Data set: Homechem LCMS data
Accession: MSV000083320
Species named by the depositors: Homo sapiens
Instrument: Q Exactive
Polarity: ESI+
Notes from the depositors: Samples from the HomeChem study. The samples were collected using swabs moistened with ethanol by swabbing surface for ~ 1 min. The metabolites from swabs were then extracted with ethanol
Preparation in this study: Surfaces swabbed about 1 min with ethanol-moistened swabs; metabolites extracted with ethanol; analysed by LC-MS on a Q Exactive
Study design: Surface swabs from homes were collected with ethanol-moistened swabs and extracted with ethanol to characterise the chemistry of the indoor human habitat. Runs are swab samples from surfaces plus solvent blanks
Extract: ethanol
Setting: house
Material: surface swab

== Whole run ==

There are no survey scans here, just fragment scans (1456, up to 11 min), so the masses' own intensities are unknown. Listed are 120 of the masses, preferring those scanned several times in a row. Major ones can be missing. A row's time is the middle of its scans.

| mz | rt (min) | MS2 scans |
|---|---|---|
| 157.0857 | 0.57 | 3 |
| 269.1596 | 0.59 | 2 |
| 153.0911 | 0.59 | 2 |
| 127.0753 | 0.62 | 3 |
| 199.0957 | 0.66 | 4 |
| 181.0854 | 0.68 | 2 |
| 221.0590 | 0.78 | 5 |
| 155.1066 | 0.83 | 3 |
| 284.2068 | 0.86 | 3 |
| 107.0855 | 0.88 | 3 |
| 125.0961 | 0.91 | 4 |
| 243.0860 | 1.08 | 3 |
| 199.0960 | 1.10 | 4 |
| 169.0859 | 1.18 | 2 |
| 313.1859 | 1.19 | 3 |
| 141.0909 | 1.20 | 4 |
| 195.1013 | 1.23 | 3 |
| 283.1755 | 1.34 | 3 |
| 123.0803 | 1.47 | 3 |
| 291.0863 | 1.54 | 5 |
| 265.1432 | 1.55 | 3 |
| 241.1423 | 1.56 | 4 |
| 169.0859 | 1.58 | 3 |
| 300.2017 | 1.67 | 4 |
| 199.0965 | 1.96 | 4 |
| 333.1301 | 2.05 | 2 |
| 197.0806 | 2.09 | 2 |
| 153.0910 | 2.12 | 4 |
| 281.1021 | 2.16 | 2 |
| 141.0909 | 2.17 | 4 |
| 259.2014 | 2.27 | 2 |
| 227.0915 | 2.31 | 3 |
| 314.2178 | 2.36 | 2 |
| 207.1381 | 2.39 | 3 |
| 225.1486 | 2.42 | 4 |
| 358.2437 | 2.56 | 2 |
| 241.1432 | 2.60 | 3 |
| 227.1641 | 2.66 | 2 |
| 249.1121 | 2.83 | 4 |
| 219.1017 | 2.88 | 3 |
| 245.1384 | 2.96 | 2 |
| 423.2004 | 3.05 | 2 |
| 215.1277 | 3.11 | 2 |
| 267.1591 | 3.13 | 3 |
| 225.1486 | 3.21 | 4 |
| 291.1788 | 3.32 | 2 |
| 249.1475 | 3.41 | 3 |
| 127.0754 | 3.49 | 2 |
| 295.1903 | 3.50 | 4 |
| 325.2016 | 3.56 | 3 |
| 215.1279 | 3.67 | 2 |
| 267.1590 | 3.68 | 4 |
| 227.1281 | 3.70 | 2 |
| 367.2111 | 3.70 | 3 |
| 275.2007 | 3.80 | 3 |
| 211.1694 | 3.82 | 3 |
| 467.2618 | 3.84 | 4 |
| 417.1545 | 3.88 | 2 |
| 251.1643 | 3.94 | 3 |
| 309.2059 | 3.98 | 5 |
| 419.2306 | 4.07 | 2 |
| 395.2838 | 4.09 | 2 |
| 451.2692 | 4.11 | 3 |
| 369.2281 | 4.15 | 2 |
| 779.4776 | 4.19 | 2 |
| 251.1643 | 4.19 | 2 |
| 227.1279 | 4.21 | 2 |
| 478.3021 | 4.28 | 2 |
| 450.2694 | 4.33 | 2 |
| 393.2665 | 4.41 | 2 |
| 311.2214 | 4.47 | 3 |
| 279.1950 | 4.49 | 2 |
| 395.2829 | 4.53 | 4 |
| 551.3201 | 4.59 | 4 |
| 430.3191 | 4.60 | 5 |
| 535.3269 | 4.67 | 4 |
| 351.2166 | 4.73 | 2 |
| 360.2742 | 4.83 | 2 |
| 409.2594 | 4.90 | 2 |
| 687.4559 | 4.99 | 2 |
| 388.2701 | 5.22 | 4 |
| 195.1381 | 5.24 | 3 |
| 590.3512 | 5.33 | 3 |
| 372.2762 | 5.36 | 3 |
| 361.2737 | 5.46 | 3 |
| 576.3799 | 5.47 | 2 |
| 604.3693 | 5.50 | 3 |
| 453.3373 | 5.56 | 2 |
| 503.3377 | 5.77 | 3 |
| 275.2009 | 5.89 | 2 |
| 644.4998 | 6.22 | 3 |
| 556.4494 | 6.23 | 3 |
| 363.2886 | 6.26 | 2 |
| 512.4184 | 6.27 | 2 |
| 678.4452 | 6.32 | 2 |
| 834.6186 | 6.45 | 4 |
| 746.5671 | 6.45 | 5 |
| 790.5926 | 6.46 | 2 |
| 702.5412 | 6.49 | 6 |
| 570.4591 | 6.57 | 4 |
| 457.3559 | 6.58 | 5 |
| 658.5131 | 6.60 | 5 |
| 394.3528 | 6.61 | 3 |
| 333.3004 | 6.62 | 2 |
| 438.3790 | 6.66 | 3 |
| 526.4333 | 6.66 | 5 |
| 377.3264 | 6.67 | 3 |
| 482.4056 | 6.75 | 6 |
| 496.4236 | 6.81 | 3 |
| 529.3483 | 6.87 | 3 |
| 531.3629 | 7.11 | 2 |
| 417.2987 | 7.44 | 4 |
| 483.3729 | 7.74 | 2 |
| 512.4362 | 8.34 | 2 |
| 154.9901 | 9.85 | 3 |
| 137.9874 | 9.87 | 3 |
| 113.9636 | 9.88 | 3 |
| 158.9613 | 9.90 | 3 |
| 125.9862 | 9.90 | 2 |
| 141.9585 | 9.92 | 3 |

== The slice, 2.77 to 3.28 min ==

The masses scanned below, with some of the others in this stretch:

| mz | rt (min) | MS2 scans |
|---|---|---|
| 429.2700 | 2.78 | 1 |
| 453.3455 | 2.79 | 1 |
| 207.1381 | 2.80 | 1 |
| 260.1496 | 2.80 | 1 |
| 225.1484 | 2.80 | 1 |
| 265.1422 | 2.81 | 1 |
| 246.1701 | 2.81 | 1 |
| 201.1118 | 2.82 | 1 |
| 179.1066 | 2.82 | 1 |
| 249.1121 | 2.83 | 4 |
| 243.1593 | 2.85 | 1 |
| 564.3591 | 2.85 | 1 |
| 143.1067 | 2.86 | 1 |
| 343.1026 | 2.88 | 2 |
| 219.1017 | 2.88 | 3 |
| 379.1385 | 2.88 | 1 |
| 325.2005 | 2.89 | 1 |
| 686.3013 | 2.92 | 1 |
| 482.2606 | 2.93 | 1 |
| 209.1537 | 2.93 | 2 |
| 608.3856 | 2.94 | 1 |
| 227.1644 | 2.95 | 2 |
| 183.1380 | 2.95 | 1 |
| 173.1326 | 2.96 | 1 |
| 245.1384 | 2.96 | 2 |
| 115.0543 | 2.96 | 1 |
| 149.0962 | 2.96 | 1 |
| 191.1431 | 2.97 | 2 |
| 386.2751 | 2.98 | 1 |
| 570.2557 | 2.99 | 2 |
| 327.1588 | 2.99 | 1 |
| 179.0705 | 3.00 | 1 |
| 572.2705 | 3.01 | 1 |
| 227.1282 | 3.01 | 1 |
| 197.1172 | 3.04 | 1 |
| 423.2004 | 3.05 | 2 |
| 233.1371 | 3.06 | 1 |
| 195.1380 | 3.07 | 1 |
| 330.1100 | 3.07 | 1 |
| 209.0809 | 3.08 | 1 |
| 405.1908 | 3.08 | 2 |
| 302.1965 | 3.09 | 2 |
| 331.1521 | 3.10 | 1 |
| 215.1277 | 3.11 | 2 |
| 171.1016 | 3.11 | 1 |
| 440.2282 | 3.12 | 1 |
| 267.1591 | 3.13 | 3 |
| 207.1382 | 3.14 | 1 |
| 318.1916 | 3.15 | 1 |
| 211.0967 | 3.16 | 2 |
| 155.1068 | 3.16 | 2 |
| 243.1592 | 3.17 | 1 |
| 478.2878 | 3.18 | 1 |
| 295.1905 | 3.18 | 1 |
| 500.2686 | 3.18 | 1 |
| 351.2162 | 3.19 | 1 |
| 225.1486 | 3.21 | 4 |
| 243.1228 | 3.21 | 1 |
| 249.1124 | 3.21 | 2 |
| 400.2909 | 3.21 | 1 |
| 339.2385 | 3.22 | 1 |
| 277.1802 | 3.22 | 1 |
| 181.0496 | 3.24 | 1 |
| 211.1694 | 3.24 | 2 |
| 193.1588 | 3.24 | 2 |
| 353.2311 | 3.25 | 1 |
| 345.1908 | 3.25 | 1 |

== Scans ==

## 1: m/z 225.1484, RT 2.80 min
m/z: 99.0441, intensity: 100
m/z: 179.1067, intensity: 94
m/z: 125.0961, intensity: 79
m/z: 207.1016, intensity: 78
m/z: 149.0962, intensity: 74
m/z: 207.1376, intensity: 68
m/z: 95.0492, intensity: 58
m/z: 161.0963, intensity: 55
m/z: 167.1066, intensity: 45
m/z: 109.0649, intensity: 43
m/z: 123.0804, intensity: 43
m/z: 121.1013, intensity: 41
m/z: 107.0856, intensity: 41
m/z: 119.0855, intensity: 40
The ion is C13H21O3+. Estimated probability 1.00.
Assigned peaks: 207.1376 = C13H19O2+ (loss of H2O); 179.1067 = C11H15O2+ (loss of C2H6O); 167.1066 = C10H15O2+ (loss of C3H6O); 161.0963 = C11H13O+; 149.0962 = C10H13O+ (loss of C3H8O2); 123.0804 = C8H11O+; 119.0855 = C9H11+; 109.0649 = C7H9O+; 107.0856 = C8H11+; 99.0441 = C5H7O2+; 95.0492 = C6H7O+

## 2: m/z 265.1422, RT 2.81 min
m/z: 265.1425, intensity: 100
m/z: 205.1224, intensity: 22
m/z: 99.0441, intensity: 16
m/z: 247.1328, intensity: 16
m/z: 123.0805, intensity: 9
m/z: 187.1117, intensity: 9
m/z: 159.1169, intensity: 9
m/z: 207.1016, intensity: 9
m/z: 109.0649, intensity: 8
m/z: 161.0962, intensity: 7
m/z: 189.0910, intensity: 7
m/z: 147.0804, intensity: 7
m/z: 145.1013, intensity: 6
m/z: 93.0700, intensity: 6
The ion is C15H21O4+. Estimated probability 1.00.
Assigned peaks: 265.1425 = precursor; 247.1328 = C15H19O3+ (loss of H2O); 207.1016 = C12H15O3+ (loss of C3H6O); 205.1224 = C13H17O2+ (loss of C2H4O2); 189.0910 = C12H13O2+ (loss of C3H8O2); 187.1117 = C13H15O+ (loss of C2H6O3); 161.0962 = C11H13O+; 159.1169 = C12H15+; 147.0804 = C10H11O+; 145.1013 = C11H13+; 123.0805 = C8H11O+; 109.0649 = C7H9O+; 99.0441 = C5H7O2+; 93.0700 = C7H9+

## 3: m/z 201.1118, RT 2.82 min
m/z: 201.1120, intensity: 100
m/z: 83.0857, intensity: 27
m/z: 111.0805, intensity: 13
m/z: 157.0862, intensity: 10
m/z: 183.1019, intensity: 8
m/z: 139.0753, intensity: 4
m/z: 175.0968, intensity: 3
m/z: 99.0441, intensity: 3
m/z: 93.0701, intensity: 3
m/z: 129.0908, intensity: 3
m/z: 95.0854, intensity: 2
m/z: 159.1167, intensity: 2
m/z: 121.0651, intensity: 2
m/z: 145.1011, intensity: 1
The ion is C10H17O4+. May be an in-source fragment. Estimated probability 1.00.
Assigned peaks: 201.1120 = precursor; 183.1019 = C10H15O3+ (loss of H2O); 175.0968 = C8H15O4+ (loss of C2H2); 157.0862 = C8H13O3+ (loss of C2H4O); 139.0753 = C8H11O2+ (loss of C2H6O2); 129.0908 = C7H13O2+ (loss of C3H4O2); 121.0651 = C8H9O+; 111.0805 = C7H11O+ (loss of C3H6O3); 99.0441 = C5H7O2+; 95.0854 = C7H11+; 93.0701 = C7H9+; 83.0857 = C6H11+

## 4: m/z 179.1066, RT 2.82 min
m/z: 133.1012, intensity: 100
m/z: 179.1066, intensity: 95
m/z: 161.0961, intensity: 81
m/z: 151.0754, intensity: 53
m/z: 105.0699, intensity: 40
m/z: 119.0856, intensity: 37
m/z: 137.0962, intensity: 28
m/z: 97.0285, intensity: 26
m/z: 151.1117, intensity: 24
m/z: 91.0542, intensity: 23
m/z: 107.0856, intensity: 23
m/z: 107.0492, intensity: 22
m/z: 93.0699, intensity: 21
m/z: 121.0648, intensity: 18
The ion is C11H15O2+. Estimated probability 1.00.
Assigned peaks: 179.1066 = precursor; 161.0961 = C11H13O+ (loss of H2O); 151.1117 = C10H15O+ (loss of CO); 151.0754 = C9H11O2+ (loss of C2H4); 137.0962 = C9H13O+ (loss of C2H2O); 133.1012 = C10H13+ (loss of CH2O2); 121.0648 = C8H9O+ (loss of C3H6O); 119.0856 = C9H11+ (loss of C2H4O2); 107.0856 = C8H11+ (loss of C3H4O2); 107.0492 = C7H7O+ (loss of C4H8O); 105.0699 = C8H9+ (loss of C3H6O2); 97.0285 = C5H5O2+ (loss of C6H10); 93.0699 = C7H9+ (loss of C4H6O2); 91.0542 = C7H7+ (loss of C4H8O2)

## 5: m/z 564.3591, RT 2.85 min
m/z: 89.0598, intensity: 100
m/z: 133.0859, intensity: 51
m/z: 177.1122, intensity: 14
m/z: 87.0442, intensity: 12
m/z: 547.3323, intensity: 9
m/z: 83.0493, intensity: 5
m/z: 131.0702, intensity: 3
Formula C24H50O13, ion [M+NH4]+. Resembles dodecaethylene glycol (O(CCOCCO)CCOCCOCCOCCOCCOCCOCCOCCOCCOCCO) but not peak for peak; possibly an isomer. (Organooxygen compounds).
Assigned peaks: 547.3323 = C24H51O13+ (loss of NH3); 177.1122 = C8H17O4+; 133.0859 = C6H13O3+; 131.0702 = C6H11O3+; 89.0598 = C4H9O2+; 87.0442 = C4H7O2+

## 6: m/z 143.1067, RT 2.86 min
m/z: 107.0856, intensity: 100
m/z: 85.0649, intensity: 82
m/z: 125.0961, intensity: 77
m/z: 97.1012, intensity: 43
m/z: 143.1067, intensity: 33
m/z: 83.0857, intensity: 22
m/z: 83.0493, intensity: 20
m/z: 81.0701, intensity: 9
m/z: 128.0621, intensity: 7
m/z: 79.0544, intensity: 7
The ion is C8H15O2+. Estimated probability 1.00.
Assigned peaks: 143.1067 = precursor; 107.0856 = C8H11+ (loss of 2 H2O); 97.1012 = C7H13+ (loss of CH2O2); 85.0649 = C5H9O+ (loss of C3H6O); 83.0857 = C6H11+ (loss of C2H4O2); 83.0493 = C5H7O+ (loss of C3H8O); 81.0701 = C6H9+ (loss of C2H6O2); 79.0544 = C6H7+

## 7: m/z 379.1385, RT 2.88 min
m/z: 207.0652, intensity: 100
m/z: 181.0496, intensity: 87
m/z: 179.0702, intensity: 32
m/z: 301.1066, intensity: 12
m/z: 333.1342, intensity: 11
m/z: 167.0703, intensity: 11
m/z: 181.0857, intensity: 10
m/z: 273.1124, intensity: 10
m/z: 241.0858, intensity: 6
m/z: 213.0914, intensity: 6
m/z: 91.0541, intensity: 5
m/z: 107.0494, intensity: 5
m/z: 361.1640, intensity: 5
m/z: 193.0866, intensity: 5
The ion is C19H23O8+. Estimated probability 1.00.
Assigned peaks: 333.1342 = C18H21O6+ (loss of CH2O2); 301.1066 = C17H17O5+ (loss of C2H6O3); 273.1124 = C16H17O4+; 241.0858 = C15H13O3+; 213.0914 = C14H13O2+; 207.0652 = C11H11O4+; 193.0866 = C11H13O3+; 181.0857 = C10H13O3+; 181.0496 = C9H9O4+; 179.0702 = C10H11O3+; 167.0703 = C9H11O3+; 107.0494 = C7H7O+; 91.0541 = C7H7+

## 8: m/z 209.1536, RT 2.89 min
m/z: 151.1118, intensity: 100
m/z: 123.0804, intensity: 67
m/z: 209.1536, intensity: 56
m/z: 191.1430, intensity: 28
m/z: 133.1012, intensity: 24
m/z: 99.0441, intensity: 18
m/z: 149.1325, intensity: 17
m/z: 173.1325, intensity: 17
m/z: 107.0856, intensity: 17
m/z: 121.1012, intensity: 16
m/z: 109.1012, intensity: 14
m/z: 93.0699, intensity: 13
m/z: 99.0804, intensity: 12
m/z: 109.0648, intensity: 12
The ion is C13H21O2+. Estimated probability 1.00.
Assigned peaks: 209.1536 = precursor; 191.1430 = C13H19O+ (loss of H2O); 173.1325 = C13H17+ (loss of 2 H2O); 151.1118 = C10H15O+ (loss of C3H6O); 149.1325 = C11H17+ (loss of C2H4O2); 133.1012 = C10H13+ (loss of C3H8O2); 123.0804 = C8H11O+ (loss of C5H10O); 109.1012 = C8H13+; 109.0648 = C7H9O+; 107.0856 = C8H11+; 99.0804 = C6H11O+; 99.0441 = C5H7O2+; 93.0699 = C7H9+

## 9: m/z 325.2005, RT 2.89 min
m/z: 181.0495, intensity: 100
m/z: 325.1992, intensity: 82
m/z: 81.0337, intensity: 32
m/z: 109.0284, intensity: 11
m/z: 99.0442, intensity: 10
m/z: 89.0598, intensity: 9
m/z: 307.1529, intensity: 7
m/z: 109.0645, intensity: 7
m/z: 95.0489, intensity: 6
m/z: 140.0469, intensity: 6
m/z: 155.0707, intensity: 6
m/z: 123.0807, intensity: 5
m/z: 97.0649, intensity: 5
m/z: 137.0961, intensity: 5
Precursor ion composition C18H29O5+; no structure assigned.
Assigned peaks: 325.1992 = precursor; 181.0495 = C9H9O4+; 155.0707 = C8H11O3+; 137.0961 = C9H13O+; 123.0807 = C8H11O+; 109.0645 = C7H9O+; 109.0284 = C6H5O2+; 99.0442 = C5H7O2+; 97.0649 = C6H9O+; 95.0489 = C6H7O+; 81.0337 = C5H5O+

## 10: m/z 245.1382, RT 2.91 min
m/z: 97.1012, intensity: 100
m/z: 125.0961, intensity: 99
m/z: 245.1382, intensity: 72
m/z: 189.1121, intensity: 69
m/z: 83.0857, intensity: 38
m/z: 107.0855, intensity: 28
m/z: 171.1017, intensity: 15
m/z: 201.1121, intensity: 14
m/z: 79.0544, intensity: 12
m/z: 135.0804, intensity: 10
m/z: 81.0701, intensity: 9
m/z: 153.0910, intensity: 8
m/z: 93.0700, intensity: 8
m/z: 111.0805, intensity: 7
The ion is C12H21O5+. Estimated probability 0.99.
Assigned peaks: 245.1382 = precursor; 201.1121 = C10H17O4+ (loss of C2H4O); 189.1121 = C9H17O4+ (loss of C3H4O); 171.1017 = C9H15O3+ (loss of C3H6O2); 153.0910 = C9H13O2+ (loss of C3H8O3); 135.0804 = C9H11O+; 111.0805 = C7H11O+; 107.0855 = C8H11+; 97.1012 = C7H13+; 93.0700 = C7H9+; 83.0857 = C6H11+; 81.0701 = C6H9+; 79.0544 = C6H7+

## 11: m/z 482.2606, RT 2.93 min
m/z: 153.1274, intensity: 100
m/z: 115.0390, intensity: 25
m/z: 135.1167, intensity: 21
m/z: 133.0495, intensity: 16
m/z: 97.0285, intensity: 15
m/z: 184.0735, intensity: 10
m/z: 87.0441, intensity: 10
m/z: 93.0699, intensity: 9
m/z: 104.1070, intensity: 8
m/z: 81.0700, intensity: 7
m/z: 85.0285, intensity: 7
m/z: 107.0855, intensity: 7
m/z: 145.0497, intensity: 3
The ion is C21H40NO11+. Estimated probability 0.99.
Assigned peaks: 153.1274 = C10H17O+; 135.1167 = C10H15+; 133.0495 = C5H9O4+; 115.0390 = C5H7O3+; 107.0855 = C8H11+; 97.0285 = C5H5O2+; 93.0699 = C7H9+; 87.0441 = C4H7O2+; 85.0285 = C4H5O2+; 81.0700 = C6H9+

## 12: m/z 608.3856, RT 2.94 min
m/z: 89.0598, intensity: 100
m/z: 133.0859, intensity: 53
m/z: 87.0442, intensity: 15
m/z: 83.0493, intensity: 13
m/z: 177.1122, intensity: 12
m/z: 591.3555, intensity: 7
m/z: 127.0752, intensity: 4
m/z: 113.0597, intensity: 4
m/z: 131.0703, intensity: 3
C26H54O14, [M+NH4]+: HO-PEG13-OH or an isomer (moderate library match). OCCOCCOCCOCCOCCOCCOCCOCCOCCOCCOCCOCCOCCO.
Assigned peaks: 177.1122 = C8H17O4+; 133.0859 = C6H13O3+; 89.0598 = C4H9O2+; 87.0442 = C4H7O2+

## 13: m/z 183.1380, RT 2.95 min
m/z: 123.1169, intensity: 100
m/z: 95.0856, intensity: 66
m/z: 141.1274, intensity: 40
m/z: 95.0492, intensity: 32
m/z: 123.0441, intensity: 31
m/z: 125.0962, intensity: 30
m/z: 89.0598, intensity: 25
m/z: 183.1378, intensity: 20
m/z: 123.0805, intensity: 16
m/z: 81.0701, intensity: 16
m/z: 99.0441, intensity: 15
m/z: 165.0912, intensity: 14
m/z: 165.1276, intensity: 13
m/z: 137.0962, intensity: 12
The ion is C11H19O2+. Estimated probability 1.00.
Assigned peaks: 183.1378 = precursor; 165.1276 = C11H17O+ (loss of H2O); 141.1274 = C9H17O+ (loss of C2H2O); 137.0962 = C9H13O+ (loss of C2H6O); 123.1169 = C9H15+ (loss of C2H4O2); 123.0805 = C8H11O+ (loss of C3H8O); 99.0441 = C5H7O2+ (loss of C6H12); 95.0856 = C7H11+ (loss of C4H8O2); 95.0492 = C6H7O+ (loss of C5H12O); 81.0701 = C6H9+

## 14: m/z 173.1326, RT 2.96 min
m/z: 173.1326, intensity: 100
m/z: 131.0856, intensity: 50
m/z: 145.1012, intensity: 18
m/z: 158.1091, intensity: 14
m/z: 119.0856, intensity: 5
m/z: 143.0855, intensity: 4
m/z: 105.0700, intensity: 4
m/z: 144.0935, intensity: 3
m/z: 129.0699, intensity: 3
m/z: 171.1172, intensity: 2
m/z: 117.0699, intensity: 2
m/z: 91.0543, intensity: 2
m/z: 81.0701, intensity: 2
The ion is C13H17+. Estimated probability 1.00.
Assigned peaks: 173.1326 = precursor; 158.1091 = C12H14+•; 145.1012 = C11H13+ (loss of C2H4); 143.0855 = C11H11+ (loss of C2H6); 131.0856 = C10H11+ (loss of C3H6); 129.0699 = C10H9+ (loss of C3H8); 119.0856 = C9H11+ (loss of C4H6); 105.0700 = C8H9+ (loss of C5H8)

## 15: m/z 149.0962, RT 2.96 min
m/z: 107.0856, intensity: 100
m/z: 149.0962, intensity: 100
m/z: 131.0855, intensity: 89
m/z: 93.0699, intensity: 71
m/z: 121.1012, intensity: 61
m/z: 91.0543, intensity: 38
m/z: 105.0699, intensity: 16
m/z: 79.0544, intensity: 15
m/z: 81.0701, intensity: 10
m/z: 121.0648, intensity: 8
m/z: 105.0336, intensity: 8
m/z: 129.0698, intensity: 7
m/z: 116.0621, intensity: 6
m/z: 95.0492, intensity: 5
The ion is C10H13O+. Estimated probability 1.00.
Assigned peaks: 149.0962 = precursor; 131.0855 = C10H11+ (loss of H2O); 121.0648 = C8H9O+ (loss of C2H4); 107.0856 = C8H11+ (loss of C2H2O); 105.0699 = C8H9+ (loss of C2H4O); 105.0336 = C7H5O+ (loss of C3H8); 95.0492 = C6H7O+ (loss of C4H6); 93.0699 = C7H9+ (loss of C3H4O); 91.0543 = C7H7+ (loss of C3H6O); 81.0701 = C6H9+ (loss of C4H4O); 79.0544 = C6H7+ (loss of C4H6O)

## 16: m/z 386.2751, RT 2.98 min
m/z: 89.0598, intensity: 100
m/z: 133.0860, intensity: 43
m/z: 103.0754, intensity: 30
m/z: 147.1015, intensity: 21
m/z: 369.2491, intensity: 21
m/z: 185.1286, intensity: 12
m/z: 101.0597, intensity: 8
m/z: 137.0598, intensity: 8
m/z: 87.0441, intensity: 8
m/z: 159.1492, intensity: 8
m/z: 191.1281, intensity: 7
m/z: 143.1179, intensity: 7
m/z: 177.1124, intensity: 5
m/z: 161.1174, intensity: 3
Likely formula C17H36O8 ([M+NH4]+, ion C17H40NO8+). Estimated probability 0.95.
Assigned peaks: 369.2491 = C17H37O8+ (loss of NH3); 191.1281 = C9H19O4+; 177.1124 = C8H17O4+; 147.1015 = C7H15O3+; 137.0598 = C8H9O2+; 133.0860 = C6H13O3+; 103.0754 = C5H11O2+; 101.0597 = C5H9O2+; 89.0598 = C4H9O2+; 87.0441 = C4H7O2+

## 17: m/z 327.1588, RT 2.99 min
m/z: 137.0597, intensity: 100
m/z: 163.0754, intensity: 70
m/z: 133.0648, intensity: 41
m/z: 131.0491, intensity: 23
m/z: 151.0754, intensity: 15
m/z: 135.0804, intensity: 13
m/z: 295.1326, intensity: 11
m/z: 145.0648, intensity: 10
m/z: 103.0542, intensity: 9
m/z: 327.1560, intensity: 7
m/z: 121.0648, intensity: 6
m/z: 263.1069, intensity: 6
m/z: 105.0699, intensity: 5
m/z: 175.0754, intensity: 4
The ion is C20H23O4+. Estimated probability 1.00.
Assigned peaks: 327.1560 = precursor; 295.1326 = C19H19O3+ (loss of CH4O); 263.1069 = C18H15O2+; 163.0754 = C10H11O2+; 151.0754 = C9H11O2+; 145.0648 = C10H9O+; 137.0597 = C8H9O2+; 135.0804 = C9H11O+; 133.0648 = C9H9O+; 131.0491 = C9H7O+; 121.0648 = C8H9O+; 105.0699 = C8H9+; 103.0542 = C8H7+

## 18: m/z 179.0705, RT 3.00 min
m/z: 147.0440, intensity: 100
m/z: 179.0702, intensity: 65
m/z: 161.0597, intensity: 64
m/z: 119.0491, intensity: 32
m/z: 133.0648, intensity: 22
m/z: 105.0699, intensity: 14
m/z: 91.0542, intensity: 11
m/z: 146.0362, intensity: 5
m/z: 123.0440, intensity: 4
Level 2: Coniferyl aldehyde | C10H10O3 | [M+H]+ | c1(OC)cc(C=CC=O)ccc1O.
Assigned peaks: 179.0702 = precursor; 161.0597 = C10H9O2+ (loss of H2O); 147.0440 = C9H7O2+ coumaroyl acylium; 133.0648 = C9H9O+ (loss of CH2O2); 123.0440 = C7H7O2+ (*c1ccc(O)c(OC)c1); 119.0491 = C8H7O+ (loss of C2H4O2); 105.0699 = C8H9+ (loss of C2H2O3); 91.0542 = C7H7+ benzyl/tropylium

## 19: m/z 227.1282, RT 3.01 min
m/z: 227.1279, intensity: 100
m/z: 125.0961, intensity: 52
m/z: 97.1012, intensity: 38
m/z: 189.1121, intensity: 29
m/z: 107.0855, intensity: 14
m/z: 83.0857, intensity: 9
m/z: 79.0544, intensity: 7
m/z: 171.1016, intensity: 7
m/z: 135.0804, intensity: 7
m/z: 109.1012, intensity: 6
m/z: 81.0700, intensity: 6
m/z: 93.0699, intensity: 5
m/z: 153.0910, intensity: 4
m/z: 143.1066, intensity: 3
The ion is C12H19O4+. May be an in-source fragment. Estimated probability 1.00.
Assigned peaks: 227.1279 = precursor; 189.1121 = C9H17O4+ (loss of C3H2); 171.1016 = C9H15O3+ (loss of C3H4O); 153.0910 = C9H13O2+ (loss of C3H6O2); 143.1066 = C8H15O2+ (loss of C4H4O2); 135.0804 = C9H11O+ (loss of C3H8O3); 109.1012 = C8H13+; 107.0855 = C8H11+; 97.1012 = C7H13+; 93.0699 = C7H9+; 83.0857 = C6H11+; 81.0700 = C6H9+; 79.0544 = C6H7+

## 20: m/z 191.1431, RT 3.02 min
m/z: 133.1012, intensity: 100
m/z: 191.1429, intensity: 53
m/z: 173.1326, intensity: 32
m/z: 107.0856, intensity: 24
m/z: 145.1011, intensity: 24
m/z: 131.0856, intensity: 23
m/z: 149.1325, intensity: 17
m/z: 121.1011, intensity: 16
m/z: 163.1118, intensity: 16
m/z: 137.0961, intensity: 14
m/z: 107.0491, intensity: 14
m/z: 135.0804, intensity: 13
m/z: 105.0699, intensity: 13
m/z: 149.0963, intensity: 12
The ion is C13H19O+. Estimated probability 1.00.
Assigned peaks: 191.1429 = precursor; 173.1326 = C13H17+ (loss of H2O); 163.1118 = C11H15O+ (loss of C2H4); 149.1325 = C11H17+ (loss of C2H2O); 149.0963 = C10H13O+ (loss of C3H6); 145.1011 = C11H13+ (loss of C2H6O); 137.0961 = C9H13O+ (loss of C4H6); 135.0804 = C9H11O+ (loss of C4H8); 133.1012 = C10H13+ (loss of C3H6O); 131.0856 = C10H11+ (loss of C3H8O); 107.0856 = C8H11+ (loss of C5H8O); 107.0491 = C7H7O+ (loss of C6H12); 105.0699 = C8H9+ (loss of C5H10O)

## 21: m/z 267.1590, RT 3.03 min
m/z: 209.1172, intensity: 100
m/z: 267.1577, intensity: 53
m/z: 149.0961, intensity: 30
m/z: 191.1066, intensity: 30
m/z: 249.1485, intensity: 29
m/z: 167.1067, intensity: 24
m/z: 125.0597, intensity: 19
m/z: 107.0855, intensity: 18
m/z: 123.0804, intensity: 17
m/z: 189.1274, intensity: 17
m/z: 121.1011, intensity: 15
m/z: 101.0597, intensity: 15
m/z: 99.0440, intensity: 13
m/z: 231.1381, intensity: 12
The ion is C15H23O4+. Estimated probability 1.00.
Assigned peaks: 267.1577 = precursor; 249.1485 = C15H21O3+ (loss of H2O); 231.1381 = C15H19O2+ (loss of 2 H2O); 209.1172 = C12H17O3+ (loss of C3H6O); 191.1066 = C12H15O2+ (loss of C3H8O2); 189.1274 = C13H17O+ (loss of C2H6O3); 167.1067 = C10H15O2+; 149.0961 = C10H13O+; 125.0597 = C7H9O2+; 123.0804 = C8H11O+; 107.0855 = C8H11+; 101.0597 = C5H9O2+; 99.0440 = C5H7O2+

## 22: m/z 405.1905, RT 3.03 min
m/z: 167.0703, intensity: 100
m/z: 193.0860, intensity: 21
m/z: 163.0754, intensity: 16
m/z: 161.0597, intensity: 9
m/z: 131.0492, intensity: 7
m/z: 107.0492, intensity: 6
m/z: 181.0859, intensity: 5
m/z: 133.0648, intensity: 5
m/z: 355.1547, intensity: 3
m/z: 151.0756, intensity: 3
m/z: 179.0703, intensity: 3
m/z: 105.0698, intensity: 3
The ion is C22H29O7+. Estimated probability 1.00.
Assigned peaks: 193.0860 = C11H13O3+; 181.0859 = C10H13O3+; 167.0703 = C9H11O3+; 163.0754 = C10H11O2+; 161.0597 = C10H9O2+; 133.0648 = C9H9O+; 131.0492 = C9H7O+; 107.0492 = C7H7O+

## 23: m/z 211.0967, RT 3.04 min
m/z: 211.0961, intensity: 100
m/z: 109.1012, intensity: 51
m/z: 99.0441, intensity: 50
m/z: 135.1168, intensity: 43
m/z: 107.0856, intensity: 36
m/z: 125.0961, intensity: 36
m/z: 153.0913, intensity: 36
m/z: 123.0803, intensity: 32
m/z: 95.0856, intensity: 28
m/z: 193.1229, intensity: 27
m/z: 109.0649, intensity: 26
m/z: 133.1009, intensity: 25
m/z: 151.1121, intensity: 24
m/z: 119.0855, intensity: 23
The ion is C11H15O4+. Estimated probability 1.00.
Assigned peaks: 211.0961 = precursor; 153.0913 = C9H13O2+ (loss of C2H2O2); 133.1009 = C10H13+ (loss of CH2O4); 123.0803 = C8H11O+ (loss of C3H4O3); 119.0855 = C9H11+ (loss of C2H4O4); 109.1012 = C8H13+; 109.0649 = C7H9O+; 107.0856 = C8H11+; 99.0441 = C5H7O2+; 95.0856 = C7H11+

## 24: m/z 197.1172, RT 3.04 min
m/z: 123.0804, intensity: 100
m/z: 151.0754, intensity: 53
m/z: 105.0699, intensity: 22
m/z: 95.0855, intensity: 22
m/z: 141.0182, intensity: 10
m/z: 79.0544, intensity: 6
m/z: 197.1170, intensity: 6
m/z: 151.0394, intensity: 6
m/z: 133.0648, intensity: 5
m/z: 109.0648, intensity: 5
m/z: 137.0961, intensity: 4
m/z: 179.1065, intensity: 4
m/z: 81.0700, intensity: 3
The ion is C11H17O3+. Estimated probability 1.00.
Assigned peaks: 197.1170 = precursor; 151.0754 = C9H11O2+ (loss of C2H6O); 133.0648 = C9H9O+; 123.0804 = C8H11O+ (loss of C3H6O2); 109.0648 = C7H9O+ (loss of C4H8O2); 105.0699 = C8H9+ (loss of C3H8O3); 95.0855 = C7H11+; 79.0544 = C6H7+

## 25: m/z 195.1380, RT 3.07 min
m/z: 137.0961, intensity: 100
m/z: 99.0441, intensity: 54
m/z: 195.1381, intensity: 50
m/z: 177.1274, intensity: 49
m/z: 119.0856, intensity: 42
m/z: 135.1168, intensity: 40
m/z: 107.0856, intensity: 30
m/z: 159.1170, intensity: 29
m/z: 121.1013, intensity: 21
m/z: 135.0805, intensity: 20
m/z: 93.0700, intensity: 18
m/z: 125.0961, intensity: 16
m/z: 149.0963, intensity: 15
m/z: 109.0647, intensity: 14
The ion is C12H19O2+. Estimated probability 1.00.
Assigned peaks: 195.1381 = precursor; 177.1274 = C12H17O+ (loss of H2O); 159.1170 = C12H15+ (loss of 2 H2O); 149.0963 = C10H13O+ (loss of C2H6O); 137.0961 = C9H13O+ (loss of C3H6O); 135.1168 = C10H15+ (loss of C2H4O2); 135.0805 = C9H11O+ (loss of C3H8O); 119.0856 = C9H11+ (loss of C3H8O2); 109.0647 = C7H9O+ (loss of C5H10O); 107.0856 = C8H11+ (loss of C4H8O2); 99.0441 = C5H7O2+ (loss of C7H12); 93.0700 = C7H9+

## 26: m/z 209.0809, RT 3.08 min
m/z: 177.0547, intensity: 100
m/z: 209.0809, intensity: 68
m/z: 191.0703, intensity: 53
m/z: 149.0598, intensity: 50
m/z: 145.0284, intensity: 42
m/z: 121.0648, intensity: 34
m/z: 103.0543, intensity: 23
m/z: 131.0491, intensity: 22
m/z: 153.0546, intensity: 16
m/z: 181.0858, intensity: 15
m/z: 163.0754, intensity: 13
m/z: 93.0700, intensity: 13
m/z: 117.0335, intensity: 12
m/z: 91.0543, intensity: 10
Tentative: Sinapaldehyde (C11H12O4, [M+H]+), COc1cc(C=CC=O)cc(OC)c1O, or a close isomer. (Phenols).
Assigned peaks: 209.0809 = precursor; 191.0703 = C11H11O3+ (loss of H2O); 177.0547 = C10H9O3+ (loss of CH4O); 153.0546 = C8H9O3+ (loss of C3H4O); 149.0598 = C9H9O2+ (loss of C2H4O2); 145.0284 = C9H5O2+; 131.0491 = C9H7O+ (loss of C2H6O3); 121.0648 = C8H9O+ (loss of C3H4O3); 117.0335 = C8H5O+ (loss of C3H8O3); 103.0543 = C8H7+; 93.0700 = C7H9+; 91.0543 = C7H7+

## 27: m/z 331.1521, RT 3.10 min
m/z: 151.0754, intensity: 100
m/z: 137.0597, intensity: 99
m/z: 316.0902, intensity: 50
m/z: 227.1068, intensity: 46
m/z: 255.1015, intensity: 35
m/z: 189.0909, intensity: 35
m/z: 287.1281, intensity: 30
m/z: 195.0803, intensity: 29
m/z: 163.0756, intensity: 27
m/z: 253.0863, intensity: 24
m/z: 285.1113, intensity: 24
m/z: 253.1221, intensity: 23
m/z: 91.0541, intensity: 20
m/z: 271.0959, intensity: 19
Likely formula C19H22O5 ([M+H]+, ion C19H23O5+). Estimated probability 0.92.
Assigned peaks: 287.1281 = C17H19O4+ (loss of C2H4O); 285.1113 = C17H17O4+ (loss of C2H6O); 271.0959 = C16H15O4+ (loss of C3H8O); 255.1015 = C16H15O3+ (loss of C3H8O2); 253.1221 = C17H17O2+ (loss of C2H6O3); 253.0863 = C16H13O3+; 227.1068 = C15H15O2+; 195.0803 = C14H11O+; 189.0909 = C12H13O2+; 163.0756 = C10H11O2+; 151.0754 = C9H11O2+; 137.0597 = C8H9O2+; 91.0541 = C7H7+

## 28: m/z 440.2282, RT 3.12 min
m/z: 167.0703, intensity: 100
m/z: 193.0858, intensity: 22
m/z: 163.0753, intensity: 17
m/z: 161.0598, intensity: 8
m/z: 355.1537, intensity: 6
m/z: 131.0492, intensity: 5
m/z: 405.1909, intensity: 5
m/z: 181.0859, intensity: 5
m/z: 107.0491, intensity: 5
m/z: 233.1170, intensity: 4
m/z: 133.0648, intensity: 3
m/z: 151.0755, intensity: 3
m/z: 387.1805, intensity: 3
Tentatively 5,5'-Dimethoxysecoisolariciresinol, COc1cc(CC(CO)C(CO)Cc2cc(OC)c(O)c(OC)c2)cc(OC)c1O (C22H30O8, [M+NH4]+). Estimated probability 0.54.
Assigned peaks: 405.1909 = C22H29O7+ (loss of H2O + NH3); 355.1537 = C21H23O5+; 193.0858 = C11H13O3+; 181.0859 = C10H13O3+; 167.0703 = C9H11O3+; 163.0753 = C10H11O2+; 161.0598 = C10H9O2+; 131.0492 = C9H7O+; 107.0491 = C7H7O+
Candidates for C22H30O8 [M+NH4]+, with the chance of each: 5,5'-Dimethoxysecoisolariciresinol, COc1cc(CC(CO)C(CO)Cc2cc(OC)c(O)c(OC)c2)cc(OC)c1O, p=0.54; none of these, p=0.46

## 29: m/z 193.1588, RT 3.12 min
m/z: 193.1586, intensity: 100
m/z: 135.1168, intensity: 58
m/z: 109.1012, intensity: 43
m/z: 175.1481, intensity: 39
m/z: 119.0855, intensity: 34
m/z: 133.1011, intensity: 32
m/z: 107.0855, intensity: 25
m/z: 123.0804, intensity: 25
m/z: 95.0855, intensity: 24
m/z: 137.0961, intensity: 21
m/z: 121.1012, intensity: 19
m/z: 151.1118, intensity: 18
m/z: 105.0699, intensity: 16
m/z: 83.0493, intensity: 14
The ion is C13H21O+. Estimated probability 1.00.
Assigned peaks: 193.1586 = precursor; 175.1481 = C13H19+ (loss of H2O); 151.1118 = C10H15O+ (loss of C3H6); 137.0961 = C9H13O+ (loss of C4H8); 135.1168 = C10H15+ (loss of C3H6O); 133.1011 = C10H13+ (loss of C3H8O); 123.0804 = C8H11O+ (loss of C5H10); 119.0855 = C9H11+ (loss of C4H10O); 109.1012 = C8H13+ (loss of C5H8O); 107.0855 = C8H11+ (loss of C5H10O); 105.0699 = C8H9+ (loss of C5H12O); 95.0855 = C7H11+ (loss of C6H10O); 83.0493 = C5H7O+

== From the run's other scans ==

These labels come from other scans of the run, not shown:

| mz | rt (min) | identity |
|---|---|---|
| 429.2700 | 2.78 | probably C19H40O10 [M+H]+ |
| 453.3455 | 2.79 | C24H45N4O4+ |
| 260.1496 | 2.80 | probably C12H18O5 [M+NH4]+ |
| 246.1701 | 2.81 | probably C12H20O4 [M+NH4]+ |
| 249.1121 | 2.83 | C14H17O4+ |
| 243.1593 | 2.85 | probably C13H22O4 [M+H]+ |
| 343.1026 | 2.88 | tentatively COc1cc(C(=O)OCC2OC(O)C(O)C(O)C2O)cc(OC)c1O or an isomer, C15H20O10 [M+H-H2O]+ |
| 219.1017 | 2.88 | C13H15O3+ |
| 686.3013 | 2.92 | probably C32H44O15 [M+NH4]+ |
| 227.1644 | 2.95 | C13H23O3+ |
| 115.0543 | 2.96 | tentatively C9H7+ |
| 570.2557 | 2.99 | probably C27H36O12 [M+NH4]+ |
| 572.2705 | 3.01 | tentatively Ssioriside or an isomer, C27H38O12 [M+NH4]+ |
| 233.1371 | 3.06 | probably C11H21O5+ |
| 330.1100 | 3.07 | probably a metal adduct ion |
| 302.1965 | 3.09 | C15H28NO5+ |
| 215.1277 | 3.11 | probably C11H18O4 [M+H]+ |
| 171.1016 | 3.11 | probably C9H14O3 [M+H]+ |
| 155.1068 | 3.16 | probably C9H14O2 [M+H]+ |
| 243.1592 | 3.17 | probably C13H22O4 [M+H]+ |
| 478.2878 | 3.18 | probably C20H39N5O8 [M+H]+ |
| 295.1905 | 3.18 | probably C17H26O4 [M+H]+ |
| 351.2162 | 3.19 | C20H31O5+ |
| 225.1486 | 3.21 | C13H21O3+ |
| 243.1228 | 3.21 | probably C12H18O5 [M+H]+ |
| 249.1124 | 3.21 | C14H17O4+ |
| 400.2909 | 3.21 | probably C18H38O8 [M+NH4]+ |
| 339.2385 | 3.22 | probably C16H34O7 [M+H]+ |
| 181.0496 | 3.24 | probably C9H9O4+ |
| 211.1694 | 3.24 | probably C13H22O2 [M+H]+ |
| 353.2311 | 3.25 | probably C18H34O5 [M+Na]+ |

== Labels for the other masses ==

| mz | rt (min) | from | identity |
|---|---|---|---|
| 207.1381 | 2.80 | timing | probably [M+H-2H2O]+ of the molecule that gives 243.1593 (C13H22O4) |
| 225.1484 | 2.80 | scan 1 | C13H21O3+ |
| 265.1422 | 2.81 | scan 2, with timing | C15H21O4+, though it may just be [M+Na]+ of the molecule that gives 243.1593 (C13H22O4) |
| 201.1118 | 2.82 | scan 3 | C10H17O4+ |
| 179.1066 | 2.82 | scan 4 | C11H15O2+ |
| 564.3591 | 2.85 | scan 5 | tentatively dodecaethylene glycol or an isomer, C24H50O13 [M+NH4]+, usually a lab contaminant |
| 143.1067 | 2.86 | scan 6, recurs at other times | C8H15O2+ (perhaps background, or a peak's tail) |
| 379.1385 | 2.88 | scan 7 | C19H23O8+ |
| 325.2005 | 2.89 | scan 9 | C18H29O5+ |
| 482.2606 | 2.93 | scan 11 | C21H40NO11+ |
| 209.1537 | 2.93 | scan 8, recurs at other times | C13H21O2+ (perhaps background, or a peak's tail) |
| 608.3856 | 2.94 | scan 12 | tentatively HO-PEG13-OH or an isomer, C26H54O14 [M+NH4]+, usually a lab contaminant |
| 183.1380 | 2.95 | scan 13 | C11H19O2+ |
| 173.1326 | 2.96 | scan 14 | C13H17+ |
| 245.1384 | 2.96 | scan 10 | C12H21O5+ |
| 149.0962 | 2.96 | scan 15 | C10H13O+ |
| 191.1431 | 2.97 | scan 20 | C13H19O+ |
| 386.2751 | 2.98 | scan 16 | probably C17H36O8 [M+NH4]+ |
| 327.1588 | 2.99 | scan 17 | C20H23O4+ |
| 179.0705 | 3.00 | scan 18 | putatively Coniferyl aldehyde, C10H10O3 [M+H]+ |
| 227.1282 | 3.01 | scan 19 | C12H19O4+ |
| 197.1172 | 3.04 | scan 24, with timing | probably [M+H-H2O]+ of the molecule that gives 215.1277 (C11H18O4) |
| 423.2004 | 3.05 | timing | probably [M+H]+ of the molecule that gives 440.2282 (tentatively 5,5'-Dimethoxysecoisolariciresinol) |
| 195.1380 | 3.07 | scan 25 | C12H19O2+ |
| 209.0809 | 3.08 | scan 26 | tentatively Sinapaldehyde or an isomer, C11H12O4 [M+H]+ |
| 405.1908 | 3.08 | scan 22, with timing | probably [M+H-H2O]+ of the molecule that gives 440.2282 (tentatively 5,5'-Dimethoxysecoisolariciresinol) |
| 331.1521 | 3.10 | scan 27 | probably C19H22O5 [M+H]+ |
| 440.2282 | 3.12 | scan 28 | tentatively 5,5'-Dimethoxysecoisolariciresinol, C22H30O8 [M+NH4]+ |
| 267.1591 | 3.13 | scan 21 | C15H23O4+ |
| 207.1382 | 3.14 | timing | probably [M+H-2H2O]+ of the molecule that gives 243.1592 (C13H22O4) |
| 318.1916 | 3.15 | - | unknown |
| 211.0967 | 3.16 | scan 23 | C11H15O4+ |
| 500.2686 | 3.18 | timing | probably [M+Na]+ of the molecule that gives 478.2878 (C20H39N5O8) |
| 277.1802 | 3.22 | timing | probably [M+H-H2O]+ of the molecule that gives 295.1905 (C17H26O4) |
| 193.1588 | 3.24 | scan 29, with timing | probably [M+H-H2O]+ of the molecule that gives 211.1694 (C13H22O2) |
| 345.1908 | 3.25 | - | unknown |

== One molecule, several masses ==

- At 2.85 min, 2 masses probably come from one molecule, C13H22O4: 243.1593 [M+H]+ and 207.1381 [M+H-2H2O]+.
- At 3.11 min, 2 masses probably come from one molecule, C11H18O4: 215.1277 [M+H]+ and 197.1172 [M+H-H2O]+.
- At 3.12 min, 3 masses probably come from one molecule, tentatively 5,5'-Dimethoxysecoisolariciresinol (C22H30O8): 440.2282 [M+NH4]+, 423.2004 [M+H]+ and 405.1908 [M+H-H2O]+.
- At 3.17 min, 2 masses probably come from one molecule, C13H22O4: 243.1592 [M+H]+ and 207.1382 [M+H-2H2O]+.
- At 3.18 min, 2 masses probably come from one molecule, C20H39N5O8: 478.2878 [M+H]+ and 500.2686 [M+Na]+.
- At 3.18 min, 2 masses probably come from one molecule, C17H26O4: 295.1905 [M+H]+ and 277.1802 [M+H-H2O]+.
- At 3.24 min, 2 masses probably come from one molecule, C13H22O2: 211.1694 [M+H]+ and 193.1588 [M+H-H2O]+.